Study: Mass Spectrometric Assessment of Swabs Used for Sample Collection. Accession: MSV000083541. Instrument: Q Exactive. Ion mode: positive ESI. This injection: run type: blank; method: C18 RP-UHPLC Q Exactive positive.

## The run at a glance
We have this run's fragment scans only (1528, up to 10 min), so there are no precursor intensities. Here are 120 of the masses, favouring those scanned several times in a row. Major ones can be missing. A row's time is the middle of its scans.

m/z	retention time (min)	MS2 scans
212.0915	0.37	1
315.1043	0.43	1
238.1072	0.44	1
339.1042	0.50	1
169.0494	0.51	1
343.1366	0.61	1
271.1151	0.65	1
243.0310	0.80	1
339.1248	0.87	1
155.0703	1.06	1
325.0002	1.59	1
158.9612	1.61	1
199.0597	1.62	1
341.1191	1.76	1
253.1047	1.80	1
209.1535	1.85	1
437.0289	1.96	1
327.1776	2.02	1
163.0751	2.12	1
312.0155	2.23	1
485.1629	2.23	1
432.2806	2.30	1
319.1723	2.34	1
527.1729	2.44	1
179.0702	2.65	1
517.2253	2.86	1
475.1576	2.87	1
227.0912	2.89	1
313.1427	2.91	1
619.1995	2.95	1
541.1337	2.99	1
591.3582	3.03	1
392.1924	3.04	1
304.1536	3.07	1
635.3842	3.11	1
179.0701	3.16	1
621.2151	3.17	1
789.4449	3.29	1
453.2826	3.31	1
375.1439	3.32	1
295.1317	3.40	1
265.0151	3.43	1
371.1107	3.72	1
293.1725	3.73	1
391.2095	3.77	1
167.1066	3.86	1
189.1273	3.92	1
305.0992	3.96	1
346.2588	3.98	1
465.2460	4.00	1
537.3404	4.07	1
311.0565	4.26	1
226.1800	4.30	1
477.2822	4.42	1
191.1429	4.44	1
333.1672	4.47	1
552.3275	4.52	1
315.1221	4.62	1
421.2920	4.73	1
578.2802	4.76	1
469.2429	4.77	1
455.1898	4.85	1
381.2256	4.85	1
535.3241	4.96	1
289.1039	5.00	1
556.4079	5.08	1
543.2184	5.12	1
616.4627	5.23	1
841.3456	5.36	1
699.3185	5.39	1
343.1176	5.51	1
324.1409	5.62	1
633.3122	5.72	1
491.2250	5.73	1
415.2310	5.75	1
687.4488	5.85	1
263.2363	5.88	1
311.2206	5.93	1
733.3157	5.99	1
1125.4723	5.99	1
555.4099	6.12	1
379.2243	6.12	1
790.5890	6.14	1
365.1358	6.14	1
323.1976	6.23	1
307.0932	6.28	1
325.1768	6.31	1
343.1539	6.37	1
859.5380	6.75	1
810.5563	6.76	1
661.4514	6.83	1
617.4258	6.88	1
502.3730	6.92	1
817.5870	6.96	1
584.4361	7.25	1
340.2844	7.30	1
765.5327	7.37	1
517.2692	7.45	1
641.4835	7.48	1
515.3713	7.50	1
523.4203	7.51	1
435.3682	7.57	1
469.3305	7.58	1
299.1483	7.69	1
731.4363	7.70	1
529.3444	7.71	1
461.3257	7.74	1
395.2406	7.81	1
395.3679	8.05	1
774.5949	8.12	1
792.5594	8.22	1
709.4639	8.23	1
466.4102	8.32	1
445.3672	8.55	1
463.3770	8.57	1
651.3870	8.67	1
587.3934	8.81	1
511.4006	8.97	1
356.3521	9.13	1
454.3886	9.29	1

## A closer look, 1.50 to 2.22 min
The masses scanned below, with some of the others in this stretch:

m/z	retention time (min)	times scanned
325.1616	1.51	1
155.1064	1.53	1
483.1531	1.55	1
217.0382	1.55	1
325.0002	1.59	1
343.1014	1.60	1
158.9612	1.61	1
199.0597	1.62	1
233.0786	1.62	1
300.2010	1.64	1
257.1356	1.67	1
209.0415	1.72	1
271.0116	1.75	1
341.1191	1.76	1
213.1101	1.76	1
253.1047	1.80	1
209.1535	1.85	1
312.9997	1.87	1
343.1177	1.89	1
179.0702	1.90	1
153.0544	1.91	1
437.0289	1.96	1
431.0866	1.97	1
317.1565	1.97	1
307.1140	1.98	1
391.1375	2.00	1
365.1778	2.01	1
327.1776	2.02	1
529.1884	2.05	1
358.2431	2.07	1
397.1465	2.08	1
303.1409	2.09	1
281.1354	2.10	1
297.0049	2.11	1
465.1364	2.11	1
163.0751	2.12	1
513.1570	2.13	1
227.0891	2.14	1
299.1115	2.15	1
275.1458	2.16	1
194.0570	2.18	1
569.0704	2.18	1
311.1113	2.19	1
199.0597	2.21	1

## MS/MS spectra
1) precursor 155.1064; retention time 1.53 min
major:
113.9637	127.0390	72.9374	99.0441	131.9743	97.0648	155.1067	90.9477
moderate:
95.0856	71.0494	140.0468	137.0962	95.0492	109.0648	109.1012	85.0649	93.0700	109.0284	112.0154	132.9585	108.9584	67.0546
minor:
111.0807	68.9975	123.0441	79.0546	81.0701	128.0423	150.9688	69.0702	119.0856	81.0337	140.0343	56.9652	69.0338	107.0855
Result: Ion formula probably C9H15O2+. May be an in-source fragment. Some main peaks are unassigned, so the spectrum may be mixed.

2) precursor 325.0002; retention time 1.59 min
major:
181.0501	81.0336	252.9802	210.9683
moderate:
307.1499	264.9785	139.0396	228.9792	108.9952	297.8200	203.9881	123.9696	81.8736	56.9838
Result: Losses from the precursor: C2H4O2 to 264.9785. Low-mass fragments fit 139.0396 C7H7O3+, 81.0336 C5H5O+. Formula candidates: C13H9O8S+, score 0.31.

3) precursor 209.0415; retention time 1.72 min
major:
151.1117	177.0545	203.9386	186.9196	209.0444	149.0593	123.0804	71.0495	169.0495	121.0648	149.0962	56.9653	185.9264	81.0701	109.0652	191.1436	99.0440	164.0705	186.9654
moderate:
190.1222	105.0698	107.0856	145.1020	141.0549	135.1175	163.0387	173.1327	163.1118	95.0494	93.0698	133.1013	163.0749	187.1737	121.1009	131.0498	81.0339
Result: Composition C8H10NaO5+; not identified further. Another ion of the same compound would help confirm this.

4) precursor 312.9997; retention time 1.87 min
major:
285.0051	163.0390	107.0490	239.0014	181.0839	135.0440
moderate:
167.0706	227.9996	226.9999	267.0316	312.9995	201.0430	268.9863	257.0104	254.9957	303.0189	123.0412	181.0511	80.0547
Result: Losses from the precursor: CO to 285.0051, C3H2O3 to 226.9999. Formula candidates: C10H12NaO6P2+, score 0.12.

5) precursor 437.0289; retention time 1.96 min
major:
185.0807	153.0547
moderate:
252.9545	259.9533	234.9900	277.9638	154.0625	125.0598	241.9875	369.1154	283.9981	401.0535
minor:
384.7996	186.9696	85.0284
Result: Low-mass fragments fit 153.0547 C8H9O3+, 125.0598 C7H9O2+.

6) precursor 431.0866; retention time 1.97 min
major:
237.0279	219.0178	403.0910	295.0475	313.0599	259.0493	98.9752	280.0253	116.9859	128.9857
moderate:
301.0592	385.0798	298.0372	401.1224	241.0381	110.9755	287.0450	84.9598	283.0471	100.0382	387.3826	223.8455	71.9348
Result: Likely metal adduct ion.

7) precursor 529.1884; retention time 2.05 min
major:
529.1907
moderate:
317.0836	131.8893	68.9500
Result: Ion formula probably C22H34NaO13+.

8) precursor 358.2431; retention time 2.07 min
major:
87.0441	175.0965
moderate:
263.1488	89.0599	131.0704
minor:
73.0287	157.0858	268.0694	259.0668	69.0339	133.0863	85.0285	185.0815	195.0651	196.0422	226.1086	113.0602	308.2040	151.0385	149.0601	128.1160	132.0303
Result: Low-mass fragments fit 131.0704 C6H11O3+, 89.0599 C4H9O2+, 87.0441 C4H7O2+.

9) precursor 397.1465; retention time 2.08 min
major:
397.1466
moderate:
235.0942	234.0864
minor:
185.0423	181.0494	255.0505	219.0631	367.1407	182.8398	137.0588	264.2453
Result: [M+Na]+ of C17H26O9; a weak lead is Dihydrosyringin, COc1cc(CCCO)cc(OC)c1OC1OC(CO)C(O)C(O)C1O or something close to it.
Assigned peaks:
137.0588 C8H9O2+
181.0494 C9H9O4+
185.0423 C6H10NaO5+
219.0631 C10H12NaO4+
234.0864 C11H15NaO4+•
235.0942 C11H16NaO4+
255.0505 C11H11O7+
397.1466 precursor

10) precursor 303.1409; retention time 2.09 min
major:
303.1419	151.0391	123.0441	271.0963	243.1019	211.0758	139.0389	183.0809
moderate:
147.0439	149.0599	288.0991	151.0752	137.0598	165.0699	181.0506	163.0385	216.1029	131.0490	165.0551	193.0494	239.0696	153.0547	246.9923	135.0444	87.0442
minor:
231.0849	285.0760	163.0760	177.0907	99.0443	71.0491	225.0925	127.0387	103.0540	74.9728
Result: Reads as calcium adduct ion (CaC12H27N2O2S+).

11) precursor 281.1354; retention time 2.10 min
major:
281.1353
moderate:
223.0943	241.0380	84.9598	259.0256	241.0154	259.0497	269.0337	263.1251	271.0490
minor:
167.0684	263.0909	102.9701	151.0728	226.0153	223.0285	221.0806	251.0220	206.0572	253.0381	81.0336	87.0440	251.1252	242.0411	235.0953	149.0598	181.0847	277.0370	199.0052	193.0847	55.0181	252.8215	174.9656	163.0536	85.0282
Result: Losses from the precursor: H2O to 263.1251. Low-mass fragments fit 87.0440 C4H7O2+, 81.0336 C5H5O+.

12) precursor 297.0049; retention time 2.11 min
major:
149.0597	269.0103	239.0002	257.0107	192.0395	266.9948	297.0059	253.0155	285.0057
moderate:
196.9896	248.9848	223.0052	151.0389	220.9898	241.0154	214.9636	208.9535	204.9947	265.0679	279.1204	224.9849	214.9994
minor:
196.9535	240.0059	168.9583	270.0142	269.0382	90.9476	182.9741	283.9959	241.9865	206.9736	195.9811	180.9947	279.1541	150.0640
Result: Losses from the precursor: CO to 269.0103, CH2O to 266.9948, CO2 to 253.0155, C2H2O3 to 223.0052. Formula candidates: C12H9O7S+, score 0.16.

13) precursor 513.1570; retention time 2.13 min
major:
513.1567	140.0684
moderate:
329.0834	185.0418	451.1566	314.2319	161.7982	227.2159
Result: Composition C21H30NaO13+; not identified further. A better scan would help confirm this.

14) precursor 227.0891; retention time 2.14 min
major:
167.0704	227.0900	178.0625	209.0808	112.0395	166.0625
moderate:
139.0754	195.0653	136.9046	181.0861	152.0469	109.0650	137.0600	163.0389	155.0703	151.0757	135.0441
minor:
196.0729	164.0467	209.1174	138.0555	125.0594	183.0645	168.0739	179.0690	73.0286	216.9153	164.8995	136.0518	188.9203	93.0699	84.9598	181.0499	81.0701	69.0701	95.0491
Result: No annotation.

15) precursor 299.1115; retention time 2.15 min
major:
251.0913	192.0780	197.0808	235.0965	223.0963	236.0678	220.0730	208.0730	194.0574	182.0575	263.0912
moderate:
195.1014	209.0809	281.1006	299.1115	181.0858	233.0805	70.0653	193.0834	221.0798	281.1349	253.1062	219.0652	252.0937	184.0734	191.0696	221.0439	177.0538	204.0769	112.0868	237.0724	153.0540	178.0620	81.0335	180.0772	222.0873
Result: Formula only (level 4): C14H18O7, [M+H]+.
Assigned peaks:
81.0335 C5H5O+
153.0540 C8H9O3+
177.0538 C10H9O3+
181.0858 C10H13O3+
182.0575 C9H10O4+•
191.0696 C11H11O3+
192.0780 C11H12O3+•
194.0574 C10H10O4+•
195.1014 C11H15O3+
197.0808 C10H13O4+
208.0730 C11H12O4+•
209.0809 C11H13O4+ loss of C3H6O3
219.0652 C12H11O4+
220.0730 C12H12O4+•
221.0439 C11H9O5+
221.0798 C12H13O4+ loss of C2H6O3
223.0963 C12H15O4+ loss of C2H4O3
233.0805 C13H13O4+
235.0965 C13H15O4+ loss of CH2O2 + H2O
236.0678 C12H12O5+•
251.0913 C13H15O5+ loss of CH4O2
253.1062 C13H17O5+ loss of CH2O2
263.0912 C14H15O5+ loss of 2 H2O
281.1006 C14H17O6+ loss of H2O
299.1115 precursor

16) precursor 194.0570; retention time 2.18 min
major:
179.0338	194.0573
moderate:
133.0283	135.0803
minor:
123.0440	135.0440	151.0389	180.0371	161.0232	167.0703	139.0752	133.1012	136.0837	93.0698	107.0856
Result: Reads as calcium adduct ion (CaC4H14N2O4+).

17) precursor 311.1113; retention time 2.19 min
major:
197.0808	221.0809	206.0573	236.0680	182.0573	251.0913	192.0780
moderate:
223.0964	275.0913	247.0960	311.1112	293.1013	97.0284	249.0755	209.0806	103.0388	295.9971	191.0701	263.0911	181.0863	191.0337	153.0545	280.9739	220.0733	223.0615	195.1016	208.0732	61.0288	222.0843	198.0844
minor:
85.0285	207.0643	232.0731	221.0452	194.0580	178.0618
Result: Composition C15H19O7+; not identified further.
Assigned peaks:
61.0288 C2H5O2+
85.0285 C4H5O2+
97.0284 C5H5O2+
103.0388 C4H7O3+
153.0545 C8H9O3+
181.0863 C10H13O3+
182.0573 C9H10O4+•
191.0337 C10H7O4+
191.0701 C11H11O3+
192.0780 C11H12O3+•
195.1016 C11H15O3+
197.0808 C10H13O4+
206.0573 C11H10O4+•
207.0643 C11H11O4+
209.0806 C11H13O4+
221.0809 C12H13O4+ loss of C3H6O3
223.0964 C12H15O4+ loss of C3H4O3
236.0680 C12H12O5+•
247.0960 C14H15O4+ loss of CH2O2 + H2O
249.0755 C13H13O5+ loss of C2H6O2
251.0913 C13H15O5+ loss of C2H4O2
263.0911 C14H15O5+ loss of CH4O2
275.0913 C15H15O5+ loss of 2 H2O
293.1013 C15H17O6+ loss of H2O
311.1112 precursor

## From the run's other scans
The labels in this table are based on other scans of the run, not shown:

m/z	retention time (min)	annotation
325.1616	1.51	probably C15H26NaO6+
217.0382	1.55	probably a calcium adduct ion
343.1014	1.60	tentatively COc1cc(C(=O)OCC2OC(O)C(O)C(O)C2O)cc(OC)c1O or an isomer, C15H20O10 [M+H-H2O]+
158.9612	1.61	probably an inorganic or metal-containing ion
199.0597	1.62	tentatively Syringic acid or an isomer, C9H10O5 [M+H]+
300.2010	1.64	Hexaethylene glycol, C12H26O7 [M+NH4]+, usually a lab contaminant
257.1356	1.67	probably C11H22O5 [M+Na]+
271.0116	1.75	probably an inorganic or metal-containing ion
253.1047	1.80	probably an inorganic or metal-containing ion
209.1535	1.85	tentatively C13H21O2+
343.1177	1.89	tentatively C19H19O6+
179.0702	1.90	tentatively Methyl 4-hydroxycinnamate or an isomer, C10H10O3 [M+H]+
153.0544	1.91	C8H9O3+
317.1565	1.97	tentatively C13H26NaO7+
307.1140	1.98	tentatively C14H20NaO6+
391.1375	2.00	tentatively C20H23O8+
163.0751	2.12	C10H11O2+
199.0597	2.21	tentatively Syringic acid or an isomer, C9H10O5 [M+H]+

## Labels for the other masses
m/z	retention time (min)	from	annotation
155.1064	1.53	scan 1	tentatively C9H15O2+ (the spectrum may be mixed)
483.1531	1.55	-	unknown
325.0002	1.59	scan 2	unknown
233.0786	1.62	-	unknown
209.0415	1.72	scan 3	probably C8H10NaO5+
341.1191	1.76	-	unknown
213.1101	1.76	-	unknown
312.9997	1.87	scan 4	unknown
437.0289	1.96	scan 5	unknown
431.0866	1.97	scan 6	probably a metal adduct ion
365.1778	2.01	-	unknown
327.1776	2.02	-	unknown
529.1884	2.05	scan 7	tentatively C22H34NaO13+
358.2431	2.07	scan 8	unknown
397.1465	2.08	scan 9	tentatively Dihydrosyringin or an isomer, C17H26O9 [M+Na]+
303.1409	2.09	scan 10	probably a calcium adduct ion
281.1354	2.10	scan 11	unknown
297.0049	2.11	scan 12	unknown
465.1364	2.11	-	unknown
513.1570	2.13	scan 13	probably C21H30NaO13+
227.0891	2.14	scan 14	unknown
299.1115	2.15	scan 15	probably C14H18O7 [M+H]+
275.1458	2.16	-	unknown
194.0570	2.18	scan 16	probably a calcium adduct ion
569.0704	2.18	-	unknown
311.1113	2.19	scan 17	C15H19O7+